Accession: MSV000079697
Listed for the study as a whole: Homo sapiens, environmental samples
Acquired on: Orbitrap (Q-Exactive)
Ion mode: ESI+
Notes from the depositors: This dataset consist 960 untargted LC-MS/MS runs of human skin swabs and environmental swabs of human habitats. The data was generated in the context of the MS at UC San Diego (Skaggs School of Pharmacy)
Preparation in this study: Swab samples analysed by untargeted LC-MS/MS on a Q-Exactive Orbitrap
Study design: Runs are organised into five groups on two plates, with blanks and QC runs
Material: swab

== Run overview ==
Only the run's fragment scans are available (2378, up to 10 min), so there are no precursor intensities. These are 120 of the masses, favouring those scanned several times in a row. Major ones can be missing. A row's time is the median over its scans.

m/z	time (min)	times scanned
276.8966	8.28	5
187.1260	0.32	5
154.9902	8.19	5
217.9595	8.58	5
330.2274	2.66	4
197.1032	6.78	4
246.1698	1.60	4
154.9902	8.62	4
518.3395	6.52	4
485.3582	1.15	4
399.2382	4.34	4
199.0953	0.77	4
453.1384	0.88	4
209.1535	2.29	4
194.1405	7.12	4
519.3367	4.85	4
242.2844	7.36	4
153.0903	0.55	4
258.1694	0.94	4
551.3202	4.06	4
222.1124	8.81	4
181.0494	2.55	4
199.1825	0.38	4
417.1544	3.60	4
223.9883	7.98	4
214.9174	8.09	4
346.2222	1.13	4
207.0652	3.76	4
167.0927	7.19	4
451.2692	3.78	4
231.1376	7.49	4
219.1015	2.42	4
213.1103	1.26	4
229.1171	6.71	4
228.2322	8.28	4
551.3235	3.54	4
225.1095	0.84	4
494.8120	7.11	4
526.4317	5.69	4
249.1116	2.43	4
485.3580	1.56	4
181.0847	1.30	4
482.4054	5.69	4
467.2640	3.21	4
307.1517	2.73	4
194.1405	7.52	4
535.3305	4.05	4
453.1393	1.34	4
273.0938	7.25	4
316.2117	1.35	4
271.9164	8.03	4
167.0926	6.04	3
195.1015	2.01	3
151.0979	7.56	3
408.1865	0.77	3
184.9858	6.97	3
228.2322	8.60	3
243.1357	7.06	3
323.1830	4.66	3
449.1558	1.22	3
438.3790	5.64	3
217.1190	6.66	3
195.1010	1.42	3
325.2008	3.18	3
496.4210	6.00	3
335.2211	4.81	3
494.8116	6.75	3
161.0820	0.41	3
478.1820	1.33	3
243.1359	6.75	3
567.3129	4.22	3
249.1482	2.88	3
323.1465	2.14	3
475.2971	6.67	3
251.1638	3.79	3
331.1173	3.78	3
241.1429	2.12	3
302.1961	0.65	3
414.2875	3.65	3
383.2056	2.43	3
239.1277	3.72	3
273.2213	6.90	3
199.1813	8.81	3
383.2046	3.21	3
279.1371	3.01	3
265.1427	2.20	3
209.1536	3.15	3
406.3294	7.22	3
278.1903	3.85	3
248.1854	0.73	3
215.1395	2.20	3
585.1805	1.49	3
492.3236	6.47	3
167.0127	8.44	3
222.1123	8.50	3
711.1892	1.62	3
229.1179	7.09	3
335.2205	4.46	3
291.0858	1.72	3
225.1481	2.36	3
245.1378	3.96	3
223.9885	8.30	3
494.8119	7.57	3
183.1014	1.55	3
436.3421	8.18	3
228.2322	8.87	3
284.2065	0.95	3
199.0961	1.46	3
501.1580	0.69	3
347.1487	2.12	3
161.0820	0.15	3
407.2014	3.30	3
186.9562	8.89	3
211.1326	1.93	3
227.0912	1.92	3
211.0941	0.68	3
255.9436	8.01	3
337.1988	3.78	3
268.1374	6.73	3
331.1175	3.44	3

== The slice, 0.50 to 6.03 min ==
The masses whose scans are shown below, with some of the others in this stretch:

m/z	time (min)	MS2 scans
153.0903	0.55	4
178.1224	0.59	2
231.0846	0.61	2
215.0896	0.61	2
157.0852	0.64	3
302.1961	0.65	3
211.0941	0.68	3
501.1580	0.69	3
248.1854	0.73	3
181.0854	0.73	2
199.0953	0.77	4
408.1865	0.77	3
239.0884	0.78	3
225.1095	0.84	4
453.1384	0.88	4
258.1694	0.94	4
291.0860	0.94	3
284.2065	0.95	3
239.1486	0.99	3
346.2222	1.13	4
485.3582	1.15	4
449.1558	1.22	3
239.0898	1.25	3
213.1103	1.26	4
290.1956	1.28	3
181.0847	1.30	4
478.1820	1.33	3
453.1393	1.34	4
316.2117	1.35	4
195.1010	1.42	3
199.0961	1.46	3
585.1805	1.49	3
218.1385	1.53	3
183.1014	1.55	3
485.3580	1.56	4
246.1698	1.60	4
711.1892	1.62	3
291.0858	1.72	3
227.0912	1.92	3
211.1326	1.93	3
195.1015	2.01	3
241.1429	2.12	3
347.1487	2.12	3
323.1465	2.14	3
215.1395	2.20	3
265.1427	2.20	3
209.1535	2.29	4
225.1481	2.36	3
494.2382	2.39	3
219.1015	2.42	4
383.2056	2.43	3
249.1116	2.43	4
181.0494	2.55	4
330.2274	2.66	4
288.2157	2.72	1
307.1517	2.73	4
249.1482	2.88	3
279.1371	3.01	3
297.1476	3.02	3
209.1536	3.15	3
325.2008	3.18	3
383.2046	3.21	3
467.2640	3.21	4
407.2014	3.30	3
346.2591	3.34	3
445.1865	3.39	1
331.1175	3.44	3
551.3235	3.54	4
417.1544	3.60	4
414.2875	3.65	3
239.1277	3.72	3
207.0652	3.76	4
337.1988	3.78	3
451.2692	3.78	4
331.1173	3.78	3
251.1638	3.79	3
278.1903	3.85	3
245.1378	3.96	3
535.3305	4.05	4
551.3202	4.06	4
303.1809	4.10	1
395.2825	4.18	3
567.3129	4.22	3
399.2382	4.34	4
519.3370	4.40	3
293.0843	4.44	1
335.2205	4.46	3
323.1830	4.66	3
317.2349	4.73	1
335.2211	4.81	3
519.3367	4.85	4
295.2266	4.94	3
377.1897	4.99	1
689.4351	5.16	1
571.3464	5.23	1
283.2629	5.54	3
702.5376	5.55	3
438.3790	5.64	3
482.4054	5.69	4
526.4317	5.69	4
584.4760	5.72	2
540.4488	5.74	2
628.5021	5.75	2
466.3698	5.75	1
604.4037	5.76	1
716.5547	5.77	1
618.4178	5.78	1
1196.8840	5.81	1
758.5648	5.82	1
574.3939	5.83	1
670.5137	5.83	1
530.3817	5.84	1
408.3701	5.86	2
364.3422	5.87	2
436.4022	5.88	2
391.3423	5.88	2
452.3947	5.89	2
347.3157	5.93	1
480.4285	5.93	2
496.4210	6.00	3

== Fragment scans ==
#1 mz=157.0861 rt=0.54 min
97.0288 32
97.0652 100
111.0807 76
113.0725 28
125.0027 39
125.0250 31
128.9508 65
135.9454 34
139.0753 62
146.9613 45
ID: Ion C8H13O3+, likely [M+H]+ of C8H12O3; structure open.

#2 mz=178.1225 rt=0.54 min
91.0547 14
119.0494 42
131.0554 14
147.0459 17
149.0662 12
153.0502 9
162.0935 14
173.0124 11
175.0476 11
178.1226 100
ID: The ion is C11H16NO+.

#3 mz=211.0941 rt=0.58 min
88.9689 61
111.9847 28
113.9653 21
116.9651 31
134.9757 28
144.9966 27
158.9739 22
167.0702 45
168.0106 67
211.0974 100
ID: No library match. No confident formula.

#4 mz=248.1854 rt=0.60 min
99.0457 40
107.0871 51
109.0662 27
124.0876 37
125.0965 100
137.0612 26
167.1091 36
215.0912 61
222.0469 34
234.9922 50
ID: Tentative composition C12H26NO4+. Some main peaks are unassigned, so the spectrum may be mixed.

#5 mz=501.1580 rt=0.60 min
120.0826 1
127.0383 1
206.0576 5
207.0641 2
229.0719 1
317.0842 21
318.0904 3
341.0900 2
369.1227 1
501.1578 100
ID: Tentative composition C20H30NaO13+. This scan alone may not settle the call.
Peaks:
127.0383: C6H7O3+
206.0576: C11H10O4+•
229.0719: C10H13O6+
317.0842: C11H18NaO9+
501.1578: C20H30NaO13+ precursor
Candidates for C20H30O13 [M+Na]+, with the chance of each:
Kelampayoside A, COc1cc(OC2OC(COC3OCC(O)(CO)C3O)C(O)C(O)C2O)cc(OC)c1OC (0.22)
none of these (0.78)

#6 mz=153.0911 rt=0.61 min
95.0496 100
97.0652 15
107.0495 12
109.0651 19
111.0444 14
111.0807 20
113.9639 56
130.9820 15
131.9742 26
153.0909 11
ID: Ion C9H13O2+, likely [M+H]+ of C9H12O2; structure open.
Peaks:
95.0496: C6H7O+ (C3H6O lost)
97.0652: C6H9O+ (C3H4O lost)
107.0495: C7H7O+ (C2H6O lost)
109.0651: C7H9O+ (C2H4O lost)
111.0444: C6H7O2+ (C3H6 lost)
111.0807: C7H11O+ (C2H2O lost)
153.0909: C9H13O2+ precursor

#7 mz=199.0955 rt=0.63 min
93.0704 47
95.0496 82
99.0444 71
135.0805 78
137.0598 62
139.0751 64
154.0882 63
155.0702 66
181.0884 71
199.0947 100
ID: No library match. No confident formula. Precursor loses C2H4O2 to 139.0751. Small ions: 99.0444 C5H7O2+, 95.0496 C6H7O+, 93.0704 C7H9+.

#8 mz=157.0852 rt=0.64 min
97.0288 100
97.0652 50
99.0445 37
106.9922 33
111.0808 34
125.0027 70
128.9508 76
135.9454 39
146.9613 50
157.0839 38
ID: Tentative composition C8H13O3+. This scan alone may not settle the call. Some main peaks are unassigned, so the spectrum may be mixed.

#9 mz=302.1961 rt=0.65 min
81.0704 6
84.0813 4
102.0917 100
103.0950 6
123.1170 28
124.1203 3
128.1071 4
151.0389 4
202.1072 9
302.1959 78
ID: [M+H]+ of C15H27NO5; best candidate, uncertain: CC1(C)CC(OC(=O)CCC(=O)O)CC(C)(C)N1CCO.
Peaks:
81.0704: C6H9+
102.0917: C5H12NO+
123.1170: C9H15+
202.1072: C9H16NO4+
302.1959: C15H28NO5+ precursor
Candidates for C15H27NO5 [M+H]+, with the chance of each:
CC1(C)CC(OC(=O)CCC(=O)O)CC(C)(C)N1CCO (0.65)
CC1(C)CC(O)CC(C)(C)N1CCOC(=O)CCC(=O)O (0.05)
CCON1C(C)(C)CC(OC(=O)CCC(=O)O)CC1(C)C (0.04)
CC(O)N1C(C)(C)CC(OC(=O)CCC(=O)O)CC1(C)C (0.03)
none of these (0.23)

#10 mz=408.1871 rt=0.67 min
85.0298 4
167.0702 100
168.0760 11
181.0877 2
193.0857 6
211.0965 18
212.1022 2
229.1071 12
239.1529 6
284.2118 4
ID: [M+NH4]+ of C17H26O10; a weak lead is COc1cc(CC(O)CO)cc(OC)c1OC1OC(CO)C(O)C(O)C1O or something close to it.
Peaks:
167.0702: C9H11O3+
193.0857: C11H13O3+
211.0965: C11H15O4+
229.1071: C11H17O5+

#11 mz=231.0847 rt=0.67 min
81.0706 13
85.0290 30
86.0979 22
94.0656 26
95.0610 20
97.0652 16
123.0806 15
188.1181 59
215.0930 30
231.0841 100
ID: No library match. No confident formula. Small ions: 95.0610 C5H7N2+, 94.0656 C6H8N+, 81.0706 C6H9+.

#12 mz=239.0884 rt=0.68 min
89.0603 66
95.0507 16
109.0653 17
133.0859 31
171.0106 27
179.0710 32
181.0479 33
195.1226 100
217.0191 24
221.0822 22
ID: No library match. No confident formula. Small ions: 133.0859 C6H13O3+, 109.0653 C7H9O+, 89.0603 C4H9O2+. Often a marker: 133.0859 (polyethylene glycol unit), 89.0603 (polyethylene glycol unit); isomers are possible.

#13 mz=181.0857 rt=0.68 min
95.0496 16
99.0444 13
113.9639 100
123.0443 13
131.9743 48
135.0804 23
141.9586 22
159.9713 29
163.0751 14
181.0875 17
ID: Tentative composition C10H13O3+. Some main peaks are unassigned, so the spectrum may be mixed.

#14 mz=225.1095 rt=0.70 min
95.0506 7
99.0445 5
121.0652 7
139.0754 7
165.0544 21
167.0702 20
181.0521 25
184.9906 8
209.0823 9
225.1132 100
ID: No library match. No confident formula. Small ions: 99.0445 C5H7O2+.

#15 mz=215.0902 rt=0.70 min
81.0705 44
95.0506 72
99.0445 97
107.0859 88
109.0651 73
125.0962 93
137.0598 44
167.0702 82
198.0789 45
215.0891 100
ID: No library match. No confident formula. Small ions: 109.0651 C7H9O+, 107.0859 C8H11+, 99.0445 C5H7O2+, 81.0705 C6H9+.

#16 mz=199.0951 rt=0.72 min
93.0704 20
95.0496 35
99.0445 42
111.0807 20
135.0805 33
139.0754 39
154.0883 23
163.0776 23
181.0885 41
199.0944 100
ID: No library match. No confident formula. Precursor loses C2H4O2 to 139.0754. Small ions: 111.0807 C7H11O+, 99.0445 C5H7O2+, 95.0496 C6H7O+, 93.0704 C7H9+.

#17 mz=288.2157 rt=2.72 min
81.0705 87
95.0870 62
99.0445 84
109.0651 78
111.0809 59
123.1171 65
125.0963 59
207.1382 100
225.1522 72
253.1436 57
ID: Tentative composition C15H30NO4+.
Peaks:
81.0705: C6H9+
99.0445: C5H7O2+
109.0651: C7H9O+
111.0809: C7H11O+
123.1171: C9H15+
207.1382: C13H19O2+

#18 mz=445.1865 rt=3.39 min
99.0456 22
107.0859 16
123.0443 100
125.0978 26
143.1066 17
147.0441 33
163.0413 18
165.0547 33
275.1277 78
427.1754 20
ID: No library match. Candidate ion formulas, none certain: C25H25N4O4+ 0.49. Precursor loses H2O to 427.1754. Small ions: 123.0443 C7H7O2+, 107.0859 C8H11+.

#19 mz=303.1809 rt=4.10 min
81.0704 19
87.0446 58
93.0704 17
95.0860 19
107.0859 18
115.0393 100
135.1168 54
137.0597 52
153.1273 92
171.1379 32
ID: Ion C15H27O6+, likely [M+H]+ of C15H26O6; structure open.
Peaks:
81.0704: C6H9+
87.0446: C4H7O2+
93.0704: C7H9+
95.0860: C7H11+
107.0859: C8H11+
115.0393: C5H7O3+
135.1168: C10H15+
137.0597: C8H9O2+
153.1273: C10H17O+
171.1379: C10H19O2+

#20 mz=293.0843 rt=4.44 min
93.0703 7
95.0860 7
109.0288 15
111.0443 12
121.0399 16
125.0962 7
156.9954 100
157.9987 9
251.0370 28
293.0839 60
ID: [M+H]+ of C15H16O4S; best candidate, uncertain: 4-((4-Isopropoxyphenyl)sulfonyl)phenol, CC(C)Oc1ccc(S(=O)(=O)c2ccc(O)cc2)cc1. Likely class: Benzene and substituted derivatives.
Peaks:
93.0703: C7H9+
95.0860: C7H11+
109.0288: C6H5O2+
111.0443: C6H7O2+
156.9954: C6H5O3S+
251.0370: C12H11O4S+ (C3H6 lost)
293.0839: C15H17O4S+ precursor
Candidates for C15H16O4S [M+H]+, with the chance of each:
4-((4-Isopropoxyphenyl)sulfonyl)phenol, CC(C)Oc1ccc(S(=O)(=O)c2ccc(O)cc2)cc1 (0.58)
none of these (0.42)

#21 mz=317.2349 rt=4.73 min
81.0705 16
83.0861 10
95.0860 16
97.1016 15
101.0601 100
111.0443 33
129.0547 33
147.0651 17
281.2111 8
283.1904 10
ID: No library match. No confident formula. Small ions: 111.0443 C6H7O2+, 101.0601 C5H9O2+, 97.1016 C7H13+, 95.0860 C7H11+, 83.0861 C6H11+, 81.0705 C6H9+.

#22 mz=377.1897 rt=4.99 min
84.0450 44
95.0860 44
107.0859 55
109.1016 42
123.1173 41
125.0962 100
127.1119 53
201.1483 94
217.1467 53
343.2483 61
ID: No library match. No confident formula. Small ions: 127.1119 C8H15O+, 123.1173 C9H15+, 109.1016 C8H13+, 107.0859 C8H11+, 95.0860 C7H11+, 84.0450 C4H6NO+. Often a marker: 84.0450 (glutamate or glutamine fragment); isomers are possible.

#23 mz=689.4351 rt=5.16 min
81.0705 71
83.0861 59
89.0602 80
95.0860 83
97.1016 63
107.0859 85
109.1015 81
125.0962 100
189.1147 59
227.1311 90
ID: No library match. No confident formula. Small ions: 109.1015 C8H13+, 107.0859 C8H11+, 97.1016 C7H13+, 95.0860 C7H11+, 89.0602 C4H9O2+, 83.0861 C6H11+, 81.0705 C6H9+. Often a marker: 89.0602 (polyethylene glycol unit); isomers are possible.

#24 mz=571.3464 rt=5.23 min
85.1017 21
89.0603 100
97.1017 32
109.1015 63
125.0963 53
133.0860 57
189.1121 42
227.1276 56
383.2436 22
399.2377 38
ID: Tentative composition C30H51O10+.
Peaks:
85.1017: C6H13+
89.0603: C4H9O2+
97.1017: C7H13+
109.1015: C8H13+
133.0860: C6H13O3+
189.1121: C9H17O4+
227.1276: C12H19O4+
383.2436: C21H35O6+
399.2377: C21H35O7+

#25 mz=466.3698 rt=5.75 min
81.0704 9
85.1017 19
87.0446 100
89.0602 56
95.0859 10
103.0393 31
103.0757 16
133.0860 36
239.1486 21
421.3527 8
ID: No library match. No confident formula. Small ions: 133.0860 C6H13O3+, 103.0757 C5H11O2+, 103.0393 C4H7O3+, 95.0859 C7H11+, 89.0602 C4H9O2+, 87.0446 C4H7O2+, 85.1017 C6H13+, 81.0704 C6H9+. Often a marker: 133.0860 (polyethylene glycol unit), 89.0602 (polyethylene glycol unit); isomers are possible.

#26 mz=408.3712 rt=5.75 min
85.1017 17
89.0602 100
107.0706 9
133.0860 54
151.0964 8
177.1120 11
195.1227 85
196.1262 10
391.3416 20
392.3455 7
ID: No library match. No confident formula. Small ions: 133.0860 C6H13O3+, 107.0706 C4H11O3+, 89.0602 C4H9O2+, 85.1017 C6H13+. Often a marker: 133.0860 (polyethylene glycol unit), 89.0602 (polyethylene glycol unit); isomers are possible.

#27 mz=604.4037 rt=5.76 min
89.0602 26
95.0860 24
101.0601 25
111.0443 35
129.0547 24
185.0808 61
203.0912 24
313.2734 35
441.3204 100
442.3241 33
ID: Tentative composition C31H58NO10+.
Peaks:
89.0602: C4H9O2+
95.0860: C7H11+
101.0601: C5H9O2+
111.0443: C6H7O2+
129.0547: C6H9O3+
185.0808: C9H13O4+
203.0912: C9H15O5+
313.2734: C19H37O3+
441.3204: C25H45O6+

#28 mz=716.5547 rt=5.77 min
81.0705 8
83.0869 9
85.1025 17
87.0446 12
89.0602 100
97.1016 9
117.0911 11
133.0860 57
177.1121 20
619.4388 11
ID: [M+NH4]+ of C36H74O12; a weak lead is CCCCCCCCCCCCCCOCCOCCOCCOCCOCCOCCOCCOCCOCCOCCOCCO or something close to it. Likely class: Organooxygen compounds.
Peaks:
81.0705: C6H9+
87.0446: C4H7O2+
89.0602: C4H9O2+
97.1016: C7H13+
117.0911: C6H13O2+
133.0860: C6H13O3+
177.1121: C8H17O4+

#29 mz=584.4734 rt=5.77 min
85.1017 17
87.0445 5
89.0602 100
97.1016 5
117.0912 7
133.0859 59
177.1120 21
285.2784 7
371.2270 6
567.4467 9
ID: [M+NH4]+ of C30H62O9; a weak lead is CCCCCCCCCCCCCCOCCOCCOCCOCCOCCOCCOCCOCCO or something close to it.
Peaks:
85.1017: C6H13+
87.0445: C4H7O2+
89.0602: C4H9O2+
97.1016: C7H13+
117.0912: C6H13O2+
133.0859: C6H13O3+
177.1120: C8H17O4+
285.2784: C18H37O2+
371.2270: C16H35O9+
567.4467: C30H63O9+ (NH3 lost)

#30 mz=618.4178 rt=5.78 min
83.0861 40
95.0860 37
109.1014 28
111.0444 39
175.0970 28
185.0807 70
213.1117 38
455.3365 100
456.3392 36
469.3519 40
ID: Tentative composition C32H60NO10+.
Peaks:
83.0861: C6H11+
95.0860: C7H11+
109.1014: C8H13+
111.0444: C6H7O2+
175.0970: C8H15O4+
185.0807: C9H13O4+
213.1117: C11H17O4+
455.3365: C26H47O6+
469.3519: C27H49O6+

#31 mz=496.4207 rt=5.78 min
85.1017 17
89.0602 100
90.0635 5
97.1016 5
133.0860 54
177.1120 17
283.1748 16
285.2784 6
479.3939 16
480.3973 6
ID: [M+NH4]+ of C26H54O7; a weak lead is 3,6,9,12,15,18-Hexaoxadotriacontan-1-ol, CCCCCCCCCCCCCCOCCOCCOCCOCCOCCOCCO or something close to it. Likely class: Organooxygen compounds.
Peaks:
85.1017: C6H13+
97.1016: C7H13+
283.1748: C12H27O7+
479.3939: C26H55O7+ (NH3 lost)

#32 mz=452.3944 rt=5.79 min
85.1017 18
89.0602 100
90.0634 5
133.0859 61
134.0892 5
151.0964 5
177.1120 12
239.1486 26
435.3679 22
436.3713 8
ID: [M+NH4]+ of C24H50O6; a weak lead is CCCCCCCCCCCCCCOCCOCCOCCOCCOCCO or something close to it. Likely class: Organooxygen compounds.
Peaks:
85.1017: C6H13+
151.0964: C6H15O4+
239.1486: C10H23O6+
435.3679: C24H51O6+ (NH3 lost)

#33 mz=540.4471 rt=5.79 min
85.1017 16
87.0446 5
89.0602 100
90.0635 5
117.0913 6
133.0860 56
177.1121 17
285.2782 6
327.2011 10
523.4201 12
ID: [M+NH4]+ of C28H58O8; a weak lead is CCCCCCCCCCCCCCOCCOCCOCCOCCOCCOCCOCCO or something close to it. Likely class: Organooxygen compounds.
Peaks:
85.1017: C6H13+
87.0446: C4H7O2+
117.0913: C6H13O2+
285.2782: C18H37O2+
327.2011: C14H31O8+
523.4201: C28H59O8+ (NH3 lost)

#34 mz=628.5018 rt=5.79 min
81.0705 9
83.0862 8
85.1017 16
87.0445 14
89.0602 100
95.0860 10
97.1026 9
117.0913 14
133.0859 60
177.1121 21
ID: Tentative composition C32H70NO10+. This scan alone may not settle the call.
Peaks:
81.0705: C6H9+
83.0862: C6H11+
85.1017: C6H13+
87.0445: C4H7O2+
89.0602: C4H9O2+
95.0860: C7H11+
117.0913: C6H13O2+
133.0859: C6H13O3+
177.1121: C8H17O4+

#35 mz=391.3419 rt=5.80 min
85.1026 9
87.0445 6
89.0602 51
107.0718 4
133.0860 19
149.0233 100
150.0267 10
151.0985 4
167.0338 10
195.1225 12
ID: The ion is C22H47O5+.

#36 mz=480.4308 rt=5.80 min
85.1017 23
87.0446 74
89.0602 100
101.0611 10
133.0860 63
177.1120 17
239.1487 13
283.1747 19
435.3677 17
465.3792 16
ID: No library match. No confident formula. Small ions: 133.0860 C6H13O3+, 89.0602 C4H9O2+, 87.0446 C4H7O2+, 85.1017 C6H13+. Often a marker: 133.0860 (polyethylene glycol unit), 89.0602 (polyethylene glycol unit); isomers are possible.

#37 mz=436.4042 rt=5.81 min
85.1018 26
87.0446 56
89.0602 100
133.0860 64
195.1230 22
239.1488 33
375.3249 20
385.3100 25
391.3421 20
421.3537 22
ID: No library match. No confident formula. Small ions: 133.0860 C6H13O3+, 89.0602 C4H9O2+, 87.0446 C4H7O2+, 85.1018 C6H13+. Often a marker: 133.0860 (polyethylene glycol unit), 89.0602 (polyethylene glycol unit); isomers are possible.

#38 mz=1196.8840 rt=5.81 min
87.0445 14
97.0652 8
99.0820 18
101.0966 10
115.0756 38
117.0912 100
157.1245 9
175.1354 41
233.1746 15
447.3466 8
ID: Tentative composition C60H126NO21+.
Peaks:
87.0445: C4H7O2+
97.0652: C6H9O+
101.0966: C6H13O+
115.0756: C6H11O2+
117.0912: C6H13O2+
175.1354: C12H17N+•
233.1746: C12H25O4+
447.3466: C28H47O4+

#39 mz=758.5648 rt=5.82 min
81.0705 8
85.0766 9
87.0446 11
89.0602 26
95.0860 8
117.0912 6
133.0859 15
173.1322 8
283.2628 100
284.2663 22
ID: [M+NH4]+ of C38H76O13; a weak lead is CCCCCCCCCCCCCCCC(=O)OCCOCCOCCOCCOCCOCCOCCOCCOCCOCCOCCO or something close to it.
Peaks:
81.0705: C6H9+
87.0446: C4H7O2+
89.0602: C4H9O2+
95.0860: C7H11+
117.0912: C6H13O2+
133.0859: C6H13O3+
173.1322: C13H17+
283.2628: C18H35O2+

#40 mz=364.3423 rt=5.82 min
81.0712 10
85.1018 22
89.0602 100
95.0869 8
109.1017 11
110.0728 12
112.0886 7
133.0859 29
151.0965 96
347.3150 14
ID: [M+NH4]+ of C20H42O4; a weak lead is 2-[2-(2-tetradecoxyethoxy)ethoxy]ethanol, CCCCCCCCCCCCCCOCCOCCOCCO or something close to it. Likely class: Organooxygen compounds.
Peaks:
85.1018: C6H13+
109.1017: C8H13+
151.0965: C6H15O4+
347.3150: C20H43O4+ (NH3 lost)

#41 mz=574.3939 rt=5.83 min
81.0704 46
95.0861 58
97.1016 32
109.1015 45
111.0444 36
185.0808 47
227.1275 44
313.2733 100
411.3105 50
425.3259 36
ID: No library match. No confident formula. Small ions: 111.0444 C6H7O2+, 109.1015 C8H13+, 97.1016 C7H13+, 95.0861 C7H11+, 81.0704 C6H9+.

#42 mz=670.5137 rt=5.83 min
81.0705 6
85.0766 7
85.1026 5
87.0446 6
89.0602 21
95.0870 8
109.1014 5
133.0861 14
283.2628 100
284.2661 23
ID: [M+NH4]+ of C34H68O11; a weak lead is CCCCCCCCCCCCCCCC(=O)OCCOCCOCCOCCOCCOCCOCCOCCOCCO or something close to it. Likely class: Fatty Acyls.
Peaks:
81.0705: C6H9+
87.0446: C4H7O2+
89.0602: C4H9O2+
109.1014: C8H13+
133.0861: C6H13O3+
283.2628: C18H35O2+
Candidates for C34H68O11 [M+NH4]+, with the chance of each:
CCCCCCCCCCCCCCCC(=O)OCCOCCOCCOCCOCCOCCOCCOCCOCCO (0.38)
none of these (0.62)

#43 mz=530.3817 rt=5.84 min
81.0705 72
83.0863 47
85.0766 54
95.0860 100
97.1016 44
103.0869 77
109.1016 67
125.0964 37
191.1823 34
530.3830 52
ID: Tentative composition C32H52NO5+. This scan alone may not settle the call.
Peaks:
81.0705: C6H9+
83.0863: C6H11+
95.0860: C7H11+
97.1016: C7H13+
109.1016: C8H13+
530.3830: C32H52NO5+ precursor

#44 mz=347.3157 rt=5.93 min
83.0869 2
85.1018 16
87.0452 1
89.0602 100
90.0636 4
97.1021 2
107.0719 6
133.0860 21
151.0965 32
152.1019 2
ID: Elutes with scan 40, and the two masses fit one molecule, C20H42O4, as [M+NH4]+ there and [M+H]+ here. Likely 2-[2-(2-tetradecoxyethoxy)ethoxy]ethanol, CCCCCCCCCCCCCCOCCOCCOCCO or a close isomer (C20H42O4, [M+H]+).
Peaks:
85.1018: C6H13+
151.0965: C6H15O4+

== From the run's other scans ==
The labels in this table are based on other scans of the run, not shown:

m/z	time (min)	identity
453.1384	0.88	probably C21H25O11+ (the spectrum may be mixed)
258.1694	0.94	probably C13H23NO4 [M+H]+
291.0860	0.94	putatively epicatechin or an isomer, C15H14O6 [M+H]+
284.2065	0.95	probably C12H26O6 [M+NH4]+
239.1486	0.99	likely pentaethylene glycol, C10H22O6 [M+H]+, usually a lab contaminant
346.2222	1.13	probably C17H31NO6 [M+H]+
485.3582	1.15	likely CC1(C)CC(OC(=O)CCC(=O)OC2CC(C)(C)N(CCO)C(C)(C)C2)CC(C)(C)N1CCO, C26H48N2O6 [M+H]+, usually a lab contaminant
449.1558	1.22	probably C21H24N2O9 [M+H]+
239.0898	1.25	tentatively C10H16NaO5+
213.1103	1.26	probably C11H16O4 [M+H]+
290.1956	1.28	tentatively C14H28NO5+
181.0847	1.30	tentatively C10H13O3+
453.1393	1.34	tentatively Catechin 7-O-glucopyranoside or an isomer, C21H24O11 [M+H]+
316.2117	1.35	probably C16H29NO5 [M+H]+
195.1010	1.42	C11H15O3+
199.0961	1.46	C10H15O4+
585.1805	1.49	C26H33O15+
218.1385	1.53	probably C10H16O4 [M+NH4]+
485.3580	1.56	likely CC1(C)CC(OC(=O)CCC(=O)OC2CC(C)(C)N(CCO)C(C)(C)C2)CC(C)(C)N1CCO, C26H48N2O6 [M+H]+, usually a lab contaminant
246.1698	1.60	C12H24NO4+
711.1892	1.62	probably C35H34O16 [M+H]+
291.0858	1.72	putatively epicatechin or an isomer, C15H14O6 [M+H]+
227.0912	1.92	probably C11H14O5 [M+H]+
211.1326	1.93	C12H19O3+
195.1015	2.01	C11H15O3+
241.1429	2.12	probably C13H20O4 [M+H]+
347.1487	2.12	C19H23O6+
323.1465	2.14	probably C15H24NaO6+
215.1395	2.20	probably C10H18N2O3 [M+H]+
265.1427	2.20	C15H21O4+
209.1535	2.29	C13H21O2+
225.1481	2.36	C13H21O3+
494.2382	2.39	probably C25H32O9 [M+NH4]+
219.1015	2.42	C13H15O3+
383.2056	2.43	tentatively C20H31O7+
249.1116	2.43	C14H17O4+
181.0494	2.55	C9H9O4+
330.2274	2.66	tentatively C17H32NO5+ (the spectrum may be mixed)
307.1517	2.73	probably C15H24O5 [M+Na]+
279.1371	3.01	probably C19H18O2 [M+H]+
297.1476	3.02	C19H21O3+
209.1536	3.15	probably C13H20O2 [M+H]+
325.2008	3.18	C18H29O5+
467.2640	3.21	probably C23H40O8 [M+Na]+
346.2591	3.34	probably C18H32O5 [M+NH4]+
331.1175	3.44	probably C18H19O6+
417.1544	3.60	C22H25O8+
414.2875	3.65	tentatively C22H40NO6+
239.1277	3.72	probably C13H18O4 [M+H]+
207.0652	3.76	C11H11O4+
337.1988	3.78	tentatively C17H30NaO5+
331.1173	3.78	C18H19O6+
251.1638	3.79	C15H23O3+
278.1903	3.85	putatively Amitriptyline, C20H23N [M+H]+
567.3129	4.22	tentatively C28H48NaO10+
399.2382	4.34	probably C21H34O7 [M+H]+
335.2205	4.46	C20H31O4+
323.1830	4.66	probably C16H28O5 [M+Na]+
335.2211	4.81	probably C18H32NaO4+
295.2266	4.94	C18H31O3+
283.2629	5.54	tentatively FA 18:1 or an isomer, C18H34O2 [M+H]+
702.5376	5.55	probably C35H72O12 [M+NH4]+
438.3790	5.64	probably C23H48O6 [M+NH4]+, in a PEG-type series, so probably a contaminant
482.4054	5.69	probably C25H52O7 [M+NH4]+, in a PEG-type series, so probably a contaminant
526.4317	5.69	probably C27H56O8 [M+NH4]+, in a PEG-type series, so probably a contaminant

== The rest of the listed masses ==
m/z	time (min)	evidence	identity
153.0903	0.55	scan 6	probably C9H12O2 [M+H]+
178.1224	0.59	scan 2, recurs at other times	probably C11H16NO+ (perhaps background, or a peak's tail)
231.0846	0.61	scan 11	unassigned
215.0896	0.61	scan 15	unassigned
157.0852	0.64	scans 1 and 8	probably C8H12O3 [M+H]+
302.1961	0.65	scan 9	tentatively CC1(C)CC(OC(=O)CCC(=O)O)CC(C)(C)N1CCO, C15H27NO5 [M+H]+, usually a lab contaminant
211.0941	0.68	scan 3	unassigned
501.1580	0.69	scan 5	tentatively C20H30NaO13+
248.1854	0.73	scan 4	tentatively C12H26NO4+ (the spectrum may be mixed)
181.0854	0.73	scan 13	tentatively C10H13O3+ (the spectrum may be mixed)
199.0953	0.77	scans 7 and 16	unassigned
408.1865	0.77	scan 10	tentatively COc1cc(CC(O)CO)cc(OC)c1OC1OC(CO)C(O)C(O)C1O or an isomer, C17H26O10 [M+NH4]+
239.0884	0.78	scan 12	unassigned
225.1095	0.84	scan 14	unassigned
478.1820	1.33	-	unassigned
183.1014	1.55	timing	probably [M+H-H2O]+ of the molecule that gives 218.1385 (C10H16O4)
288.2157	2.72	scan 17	tentatively C15H30NO4+
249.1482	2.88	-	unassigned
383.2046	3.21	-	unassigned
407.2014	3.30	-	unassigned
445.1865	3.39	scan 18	unassigned
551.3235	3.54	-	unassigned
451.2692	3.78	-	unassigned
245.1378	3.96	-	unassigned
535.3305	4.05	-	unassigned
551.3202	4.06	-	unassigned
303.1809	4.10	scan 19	probably C15H26O6 [M+H]+
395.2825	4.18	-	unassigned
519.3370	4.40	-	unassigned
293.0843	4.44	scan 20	tentatively 4-((4-Isopropoxyphenyl)sulfonyl)phenol, C15H16O4S [M+H]+, usually a lab contaminant
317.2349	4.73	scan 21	unassigned
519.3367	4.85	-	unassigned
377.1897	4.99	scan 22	unassigned
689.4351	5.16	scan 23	unassigned
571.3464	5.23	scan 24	tentatively C30H51O10+
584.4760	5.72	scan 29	tentatively CCCCCCCCCCCCCCOCCOCCOCCOCCOCCOCCOCCOCCO or an isomer, C30H62O9 [M+NH4]+, usually a lab contaminant
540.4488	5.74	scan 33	tentatively CCCCCCCCCCCCCCOCCOCCOCCOCCOCCOCCOCCO or an isomer, C28H58O8 [M+NH4]+, usually a lab contaminant
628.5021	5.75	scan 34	tentatively C32H70NO10+, in a PEG-type series, so probably a contaminant
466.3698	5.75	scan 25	unassigned
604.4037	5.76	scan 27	tentatively C31H58NO10+
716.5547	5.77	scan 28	tentatively CCCCCCCCCCCCCCOCCOCCOCCOCCOCCOCCOCCOCCOCCOCCOCCO or an isomer, C36H74O12 [M+NH4]+, usually a lab contaminant
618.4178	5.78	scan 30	tentatively C32H60NO10+
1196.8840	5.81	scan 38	tentatively C60H126NO21+
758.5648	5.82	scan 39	tentatively CCCCCCCCCCCCCCCC(=O)OCCOCCOCCOCCOCCOCCOCCOCCOCCOCCOCCO or an isomer, C38H76O13 [M+NH4]+, usually a lab contaminant
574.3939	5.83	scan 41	unassigned
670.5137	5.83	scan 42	tentatively CCCCCCCCCCCCCCCC(=O)OCCOCCOCCOCCOCCOCCOCCOCCOCCO or an isomer, C34H68O11 [M+NH4]+, usually a lab contaminant
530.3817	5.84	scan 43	tentatively C32H52NO5+
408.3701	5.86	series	likely a PEG-type polymer or detergent, one of a series 44.026 Da apart in neutral mass
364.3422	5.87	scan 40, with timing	probably [M+NH4]+ of the molecule that gives 347.3157 (likely 2-[2-(2-tetradecoxyethoxy)ethoxy]ethanol or an isomer), usually a lab contaminant
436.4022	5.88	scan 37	unassigned
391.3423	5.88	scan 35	probably C22H47O5+
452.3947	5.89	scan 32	tentatively CCCCCCCCCCCCCCOCCOCCOCCOCCOCCO or an isomer, C24H50O6 [M+NH4]+, usually a lab contaminant
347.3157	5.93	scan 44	likely 2-[2-(2-tetradecoxyethoxy)ethoxy]ethanol or an isomer, C20H42O4 [M+H]+, usually a lab contaminant
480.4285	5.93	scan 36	unassigned
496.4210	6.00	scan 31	tentatively 3,6,9,12,15,18-Hexaoxadotriacontan-1-ol or an isomer, C26H54O7 [M+NH4]+, usually a lab contaminant

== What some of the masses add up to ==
- At 1.53 min, 2 masses probably come from one molecule, C10H16O4: 218.1385 [M+NH4]+ and 183.1014 [M+H-H2O]+.
- At 5.93 min, 2 masses probably come from one molecule, likely 2-[2-(2-tetradecoxyethoxy)ethoxy]ethanol or an isomer (C20H42O4), usually a lab contaminant: 347.3157 [M+H]+ and 364.3422 [M+NH4]+.